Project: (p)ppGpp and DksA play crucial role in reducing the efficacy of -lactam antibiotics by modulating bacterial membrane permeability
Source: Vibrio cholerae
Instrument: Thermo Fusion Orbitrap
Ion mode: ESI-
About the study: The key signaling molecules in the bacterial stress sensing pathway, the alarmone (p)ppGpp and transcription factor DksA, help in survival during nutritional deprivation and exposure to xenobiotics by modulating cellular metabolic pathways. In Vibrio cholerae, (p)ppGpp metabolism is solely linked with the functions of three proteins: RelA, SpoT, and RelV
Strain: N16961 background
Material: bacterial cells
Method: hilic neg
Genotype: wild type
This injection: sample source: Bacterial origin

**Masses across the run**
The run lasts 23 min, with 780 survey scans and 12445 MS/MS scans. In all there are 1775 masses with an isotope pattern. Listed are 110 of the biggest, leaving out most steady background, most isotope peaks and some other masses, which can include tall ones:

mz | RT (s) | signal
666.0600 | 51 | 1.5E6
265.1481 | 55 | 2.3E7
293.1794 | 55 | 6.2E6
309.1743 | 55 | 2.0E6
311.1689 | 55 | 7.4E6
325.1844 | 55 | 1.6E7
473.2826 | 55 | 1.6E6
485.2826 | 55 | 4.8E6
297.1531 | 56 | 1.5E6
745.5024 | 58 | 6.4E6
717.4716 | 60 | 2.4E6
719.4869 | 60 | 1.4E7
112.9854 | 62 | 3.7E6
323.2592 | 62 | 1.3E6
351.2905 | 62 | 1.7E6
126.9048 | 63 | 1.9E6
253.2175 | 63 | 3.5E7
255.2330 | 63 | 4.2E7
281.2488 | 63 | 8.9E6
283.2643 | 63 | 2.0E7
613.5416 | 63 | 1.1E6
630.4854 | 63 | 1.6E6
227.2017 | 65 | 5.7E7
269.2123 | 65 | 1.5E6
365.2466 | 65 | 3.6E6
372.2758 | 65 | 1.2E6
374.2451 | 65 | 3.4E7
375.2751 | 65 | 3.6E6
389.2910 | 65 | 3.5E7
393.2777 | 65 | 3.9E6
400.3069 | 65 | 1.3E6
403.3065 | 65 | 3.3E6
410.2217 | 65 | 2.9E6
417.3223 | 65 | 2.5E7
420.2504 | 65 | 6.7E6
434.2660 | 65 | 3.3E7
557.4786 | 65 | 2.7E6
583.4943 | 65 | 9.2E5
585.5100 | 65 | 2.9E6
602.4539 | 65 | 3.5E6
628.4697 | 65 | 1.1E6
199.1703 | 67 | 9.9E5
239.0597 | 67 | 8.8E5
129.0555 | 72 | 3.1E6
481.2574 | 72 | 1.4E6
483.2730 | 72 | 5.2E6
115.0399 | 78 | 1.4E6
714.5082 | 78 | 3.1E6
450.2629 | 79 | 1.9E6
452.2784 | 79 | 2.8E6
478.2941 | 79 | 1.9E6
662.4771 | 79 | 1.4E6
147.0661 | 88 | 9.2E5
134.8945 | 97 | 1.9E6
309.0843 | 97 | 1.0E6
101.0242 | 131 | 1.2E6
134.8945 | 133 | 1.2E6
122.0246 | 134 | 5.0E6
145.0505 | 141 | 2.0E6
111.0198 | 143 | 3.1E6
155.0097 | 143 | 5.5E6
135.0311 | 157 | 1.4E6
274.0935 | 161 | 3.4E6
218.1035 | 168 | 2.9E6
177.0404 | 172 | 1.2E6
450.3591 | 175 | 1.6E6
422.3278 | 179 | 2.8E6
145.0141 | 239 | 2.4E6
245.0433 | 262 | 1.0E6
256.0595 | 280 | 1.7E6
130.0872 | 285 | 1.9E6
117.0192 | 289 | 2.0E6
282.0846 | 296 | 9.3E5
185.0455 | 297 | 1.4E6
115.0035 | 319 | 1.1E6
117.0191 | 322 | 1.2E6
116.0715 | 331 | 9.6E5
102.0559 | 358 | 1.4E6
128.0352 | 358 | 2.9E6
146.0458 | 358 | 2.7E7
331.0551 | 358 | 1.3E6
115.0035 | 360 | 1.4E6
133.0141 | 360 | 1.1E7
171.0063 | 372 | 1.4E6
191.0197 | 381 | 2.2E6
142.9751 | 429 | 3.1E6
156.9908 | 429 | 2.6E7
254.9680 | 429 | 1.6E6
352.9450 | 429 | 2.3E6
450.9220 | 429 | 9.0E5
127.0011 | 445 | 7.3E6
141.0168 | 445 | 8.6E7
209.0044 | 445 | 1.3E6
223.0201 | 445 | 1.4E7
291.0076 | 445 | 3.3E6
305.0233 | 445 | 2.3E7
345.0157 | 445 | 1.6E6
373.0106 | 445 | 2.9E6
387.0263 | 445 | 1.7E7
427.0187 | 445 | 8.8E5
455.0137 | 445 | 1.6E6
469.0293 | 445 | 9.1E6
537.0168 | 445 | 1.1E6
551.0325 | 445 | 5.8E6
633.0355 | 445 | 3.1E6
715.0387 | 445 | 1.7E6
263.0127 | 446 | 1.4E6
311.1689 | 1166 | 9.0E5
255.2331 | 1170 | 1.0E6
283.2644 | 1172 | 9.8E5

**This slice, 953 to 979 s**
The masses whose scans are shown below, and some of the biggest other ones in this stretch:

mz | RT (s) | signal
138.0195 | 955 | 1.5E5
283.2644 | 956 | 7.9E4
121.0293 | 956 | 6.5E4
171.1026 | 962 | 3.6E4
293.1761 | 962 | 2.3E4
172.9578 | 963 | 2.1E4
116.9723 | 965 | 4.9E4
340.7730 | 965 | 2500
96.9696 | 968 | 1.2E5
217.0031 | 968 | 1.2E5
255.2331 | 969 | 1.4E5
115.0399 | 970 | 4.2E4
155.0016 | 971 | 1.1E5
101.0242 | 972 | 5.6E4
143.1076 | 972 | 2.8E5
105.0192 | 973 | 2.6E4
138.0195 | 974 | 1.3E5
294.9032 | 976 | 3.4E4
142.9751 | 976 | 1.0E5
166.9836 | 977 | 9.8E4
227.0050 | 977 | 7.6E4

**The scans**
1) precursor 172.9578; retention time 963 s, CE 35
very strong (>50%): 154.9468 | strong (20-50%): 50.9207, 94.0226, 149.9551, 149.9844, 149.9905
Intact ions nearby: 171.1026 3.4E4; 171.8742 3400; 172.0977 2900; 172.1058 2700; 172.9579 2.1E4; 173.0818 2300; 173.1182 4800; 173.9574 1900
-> Likely inorganic or metal-containing ion. This scan alone may not settle the call. Estimated probability 0.78.

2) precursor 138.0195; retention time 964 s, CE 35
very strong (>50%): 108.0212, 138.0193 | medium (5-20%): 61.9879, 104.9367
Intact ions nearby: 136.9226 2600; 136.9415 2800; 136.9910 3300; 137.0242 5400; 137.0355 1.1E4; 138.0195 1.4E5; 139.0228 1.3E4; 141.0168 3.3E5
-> Best ion formula, uncertain: C6H4NO3-.

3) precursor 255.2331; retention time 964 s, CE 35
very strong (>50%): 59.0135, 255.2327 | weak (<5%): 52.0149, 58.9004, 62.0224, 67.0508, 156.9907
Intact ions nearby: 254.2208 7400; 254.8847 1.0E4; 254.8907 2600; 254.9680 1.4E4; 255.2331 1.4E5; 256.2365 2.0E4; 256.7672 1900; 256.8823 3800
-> C16H31O2-; most likely C16H32O2 as [M-H]-. No structure assigned. Estimated probability 0.82.
Candidates for C16H32O2 [M-H]-, with the chance of each: Tetradecyl acetate, CCCCCCCCCCCCCCOC(C)=O 0.13; other 0.87
Assigned peaks: 59.0135 = C2H3O2-; 255.2327 = C16H31O2- precursor

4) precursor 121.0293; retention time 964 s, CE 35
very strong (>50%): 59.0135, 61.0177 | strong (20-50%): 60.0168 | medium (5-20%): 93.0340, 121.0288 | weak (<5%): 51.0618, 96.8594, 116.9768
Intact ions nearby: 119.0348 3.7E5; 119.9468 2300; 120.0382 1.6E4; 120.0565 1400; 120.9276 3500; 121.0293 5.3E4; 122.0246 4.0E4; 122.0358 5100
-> C7H5O2-; most likely C7H6O2 as [M-H]-. No structure assigned.

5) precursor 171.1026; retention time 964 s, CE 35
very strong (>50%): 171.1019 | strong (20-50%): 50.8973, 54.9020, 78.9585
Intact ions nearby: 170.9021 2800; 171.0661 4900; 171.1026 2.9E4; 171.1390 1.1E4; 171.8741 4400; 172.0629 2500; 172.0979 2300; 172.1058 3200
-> Best ion formula, uncertain: C9H15O3-. This scan alone may not settle the call. Much of the strong signal is not assigned to this ion.

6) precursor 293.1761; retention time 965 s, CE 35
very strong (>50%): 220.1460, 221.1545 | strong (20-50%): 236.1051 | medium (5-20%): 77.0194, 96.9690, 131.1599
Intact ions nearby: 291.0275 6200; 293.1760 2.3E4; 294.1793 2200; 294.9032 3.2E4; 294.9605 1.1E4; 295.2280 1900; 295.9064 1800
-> Formula candidates: C17H25O4-, score 0.81.

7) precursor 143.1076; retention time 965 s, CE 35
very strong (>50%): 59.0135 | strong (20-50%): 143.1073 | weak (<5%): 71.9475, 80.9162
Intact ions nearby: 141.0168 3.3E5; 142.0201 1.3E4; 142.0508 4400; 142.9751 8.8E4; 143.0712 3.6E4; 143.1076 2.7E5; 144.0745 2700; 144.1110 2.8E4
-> C8H15O2-; most likely C8H16O2 as [M-H]-. No structure assigned. Estimated probability 0.79.
Candidates for C8H16O2 [M-H]-, with the chance of each: Hexyl acetate, CCCCCCOC(C)=O 0.25; other 0.75
Assigned peaks: 59.0135 = C2H3O2-; 143.1073 = C8H15O2- precursor

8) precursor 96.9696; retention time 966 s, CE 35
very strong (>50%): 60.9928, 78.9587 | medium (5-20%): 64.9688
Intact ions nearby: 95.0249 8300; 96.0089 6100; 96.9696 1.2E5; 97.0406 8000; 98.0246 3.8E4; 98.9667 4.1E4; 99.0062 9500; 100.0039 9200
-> Best ion formula, uncertain: CH2ClO3-. This scan alone may not settle the call. Estimated probability 0.81.
Assigned peaks: 60.9928 = CHO3-; 78.9587 = CClO2-

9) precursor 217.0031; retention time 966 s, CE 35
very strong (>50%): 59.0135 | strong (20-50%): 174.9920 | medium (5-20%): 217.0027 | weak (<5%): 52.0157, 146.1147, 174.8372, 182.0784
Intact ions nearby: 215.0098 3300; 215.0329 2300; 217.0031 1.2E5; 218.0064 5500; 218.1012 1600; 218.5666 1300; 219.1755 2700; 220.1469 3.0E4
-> Mass differences fit C2H2O to 174.9920. Formula candidates: C4H11O6P2-, score 0.20.

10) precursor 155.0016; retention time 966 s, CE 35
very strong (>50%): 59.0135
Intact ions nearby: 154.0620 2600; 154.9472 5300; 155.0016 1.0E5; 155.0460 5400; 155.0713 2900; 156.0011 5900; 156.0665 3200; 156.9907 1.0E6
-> Best ion formula, uncertain: C3H7O5S-. The call may need more than this one scan. Estimated probability 0.78.
Candidates for C3H8O5S [M-H]-, with the chance of each: LLQ, O=S(=O)(O)CC(O)CO 0.45; 2,2-dihydroxypropane-1-sulfonic acid, CC(O)(O)CS(=O)(=O)O 0.03; other 0.52
Assigned peaks: 59.0135 = C2H3O2-

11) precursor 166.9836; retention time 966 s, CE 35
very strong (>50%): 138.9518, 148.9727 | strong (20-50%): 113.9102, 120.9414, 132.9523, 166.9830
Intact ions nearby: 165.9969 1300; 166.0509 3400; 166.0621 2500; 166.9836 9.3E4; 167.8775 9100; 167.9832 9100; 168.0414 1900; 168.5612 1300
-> Likely inorganic or metal-containing ion. Estimated probability 0.65.

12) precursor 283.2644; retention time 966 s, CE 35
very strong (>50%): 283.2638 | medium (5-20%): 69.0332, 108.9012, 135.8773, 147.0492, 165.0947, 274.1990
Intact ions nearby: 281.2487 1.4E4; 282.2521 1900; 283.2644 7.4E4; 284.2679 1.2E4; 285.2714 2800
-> Best ion formula, uncertain: C18H35O2-.

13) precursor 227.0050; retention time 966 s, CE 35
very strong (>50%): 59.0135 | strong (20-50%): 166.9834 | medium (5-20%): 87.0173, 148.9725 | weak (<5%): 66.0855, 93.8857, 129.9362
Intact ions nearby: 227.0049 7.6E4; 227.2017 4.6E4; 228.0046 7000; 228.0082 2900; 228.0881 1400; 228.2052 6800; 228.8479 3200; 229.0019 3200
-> Mass differences fit C2H4O2 to 166.9834.

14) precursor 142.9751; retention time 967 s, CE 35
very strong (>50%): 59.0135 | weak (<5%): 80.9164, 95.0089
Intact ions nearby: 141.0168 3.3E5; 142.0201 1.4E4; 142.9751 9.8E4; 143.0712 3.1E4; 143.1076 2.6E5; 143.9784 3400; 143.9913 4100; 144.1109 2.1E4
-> Best ion formula, uncertain: C2H4ClO5-. This ion alone may not settle the call. Estimated probability 0.73. The spectrum may be mixed.

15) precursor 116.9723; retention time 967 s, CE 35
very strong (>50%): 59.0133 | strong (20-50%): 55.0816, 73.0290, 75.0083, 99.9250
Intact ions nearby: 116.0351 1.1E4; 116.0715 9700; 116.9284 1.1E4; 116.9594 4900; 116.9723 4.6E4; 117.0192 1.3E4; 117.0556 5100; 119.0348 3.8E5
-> Unknown.

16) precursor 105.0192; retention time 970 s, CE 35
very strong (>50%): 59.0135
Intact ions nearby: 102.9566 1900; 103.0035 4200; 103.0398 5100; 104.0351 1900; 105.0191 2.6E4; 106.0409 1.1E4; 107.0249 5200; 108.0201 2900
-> Best ion formula, uncertain: C3H5O4-. Estimated probability 0.89.
Assigned peaks: 59.0135 = C2H3O2-

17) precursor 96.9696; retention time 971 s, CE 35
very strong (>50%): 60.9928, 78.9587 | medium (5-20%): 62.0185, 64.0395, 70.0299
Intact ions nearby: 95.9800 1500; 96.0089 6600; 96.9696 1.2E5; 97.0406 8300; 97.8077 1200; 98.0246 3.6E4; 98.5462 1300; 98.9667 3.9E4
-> Best ion formula, uncertain: CH2ClO3-. This scan alone may not settle the call. Estimated probability 0.89.
Assigned peaks: 60.9928 = CHO3-; 78.9587 = CClO2-

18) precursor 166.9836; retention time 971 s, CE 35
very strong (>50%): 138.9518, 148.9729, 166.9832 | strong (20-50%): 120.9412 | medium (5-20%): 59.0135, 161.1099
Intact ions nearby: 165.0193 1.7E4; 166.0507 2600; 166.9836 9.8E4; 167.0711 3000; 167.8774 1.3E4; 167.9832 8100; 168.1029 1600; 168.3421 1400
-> Likely inorganic or metal-containing ion. Estimated probability 0.65.

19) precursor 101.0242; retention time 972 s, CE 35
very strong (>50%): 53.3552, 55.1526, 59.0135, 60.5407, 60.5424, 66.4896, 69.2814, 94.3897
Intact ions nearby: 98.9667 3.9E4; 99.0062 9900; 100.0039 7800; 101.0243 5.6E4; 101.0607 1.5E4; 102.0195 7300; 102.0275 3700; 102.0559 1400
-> Composition C4H5O3-; not identified further. This scan alone may not settle the call. Much of the strong signal is not assigned to this ion.

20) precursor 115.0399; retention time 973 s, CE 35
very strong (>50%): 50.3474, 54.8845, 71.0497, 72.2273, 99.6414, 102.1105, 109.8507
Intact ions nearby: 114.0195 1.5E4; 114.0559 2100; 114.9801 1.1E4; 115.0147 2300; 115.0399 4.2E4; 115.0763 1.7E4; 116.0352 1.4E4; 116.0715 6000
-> Composition C5H7O3-; not identified further. This scan alone may not settle the call. Much of the strong signal is not assigned to this ion.

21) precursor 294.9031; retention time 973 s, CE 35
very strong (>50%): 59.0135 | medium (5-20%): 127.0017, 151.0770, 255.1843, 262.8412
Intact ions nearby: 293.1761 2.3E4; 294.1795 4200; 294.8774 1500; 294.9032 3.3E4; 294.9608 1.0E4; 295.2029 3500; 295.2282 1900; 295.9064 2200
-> Likely salt cluster ion: C4H6O8ClK2-. This scan alone may not settle the call. Estimated probability 0.93.

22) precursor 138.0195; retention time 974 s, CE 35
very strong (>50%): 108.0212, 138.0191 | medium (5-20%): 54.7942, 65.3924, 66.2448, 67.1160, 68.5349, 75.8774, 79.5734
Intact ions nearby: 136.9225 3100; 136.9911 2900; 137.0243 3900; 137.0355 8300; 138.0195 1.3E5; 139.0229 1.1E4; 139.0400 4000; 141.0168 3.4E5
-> C6H4NO3-; most likely C6H5NO3 as [M-H]-. No structure assigned.

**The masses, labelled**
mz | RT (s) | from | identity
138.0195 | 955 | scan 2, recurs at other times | tentatively C6H4NO3- (perhaps background, or a peak's tail)
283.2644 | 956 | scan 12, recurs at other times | tentatively C18H35O2- (perhaps background, or a peak's tail)
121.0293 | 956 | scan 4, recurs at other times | probably C7H6O2 [M-H]- (perhaps background, or a peak's tail)
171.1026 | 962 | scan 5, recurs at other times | tentatively C9H15O3- (the spectrum may be mixed) (perhaps background, or a peak's tail)
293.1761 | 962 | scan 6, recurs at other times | unknown (perhaps background, or a peak's tail)
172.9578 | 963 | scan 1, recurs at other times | probably an inorganic or metal-containing ion (perhaps background, or a peak's tail)
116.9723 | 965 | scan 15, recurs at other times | unknown (perhaps background, or a peak's tail)
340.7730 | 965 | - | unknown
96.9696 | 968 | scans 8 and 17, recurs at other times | tentatively CH2ClO3- (perhaps background, or a peak's tail)
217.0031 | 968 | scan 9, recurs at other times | unknown (perhaps background, or a peak's tail)
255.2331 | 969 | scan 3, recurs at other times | probably C16H32O2 [M-H]- (perhaps background, or a peak's tail)
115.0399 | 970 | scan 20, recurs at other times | probably C5H7O3- (the spectrum may be mixed) (perhaps background, or a peak's tail)
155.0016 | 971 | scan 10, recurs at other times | tentatively C3H7O5S- (perhaps background, or a peak's tail)
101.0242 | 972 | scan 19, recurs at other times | probably C4H5O3- (the spectrum may be mixed) (perhaps background, or a peak's tail)
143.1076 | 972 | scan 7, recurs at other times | probably C8H16O2 [M-H]- (perhaps background, or a peak's tail)
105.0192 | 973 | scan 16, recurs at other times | tentatively C3H5O4- (perhaps background, or a peak's tail)
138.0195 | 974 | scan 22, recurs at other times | probably C6H5NO3 [M-H]- (perhaps background, or a peak's tail)
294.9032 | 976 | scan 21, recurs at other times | probably a salt cluster ion (perhaps background, or a peak's tail)
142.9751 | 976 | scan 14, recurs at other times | tentatively C2H4ClO5- (the spectrum may be mixed) (perhaps background, or a peak's tail)
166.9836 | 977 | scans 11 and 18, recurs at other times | probably an inorganic or metal-containing ion (perhaps background, or a peak's tail)
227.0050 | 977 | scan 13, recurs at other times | unknown (perhaps background, or a peak's tail)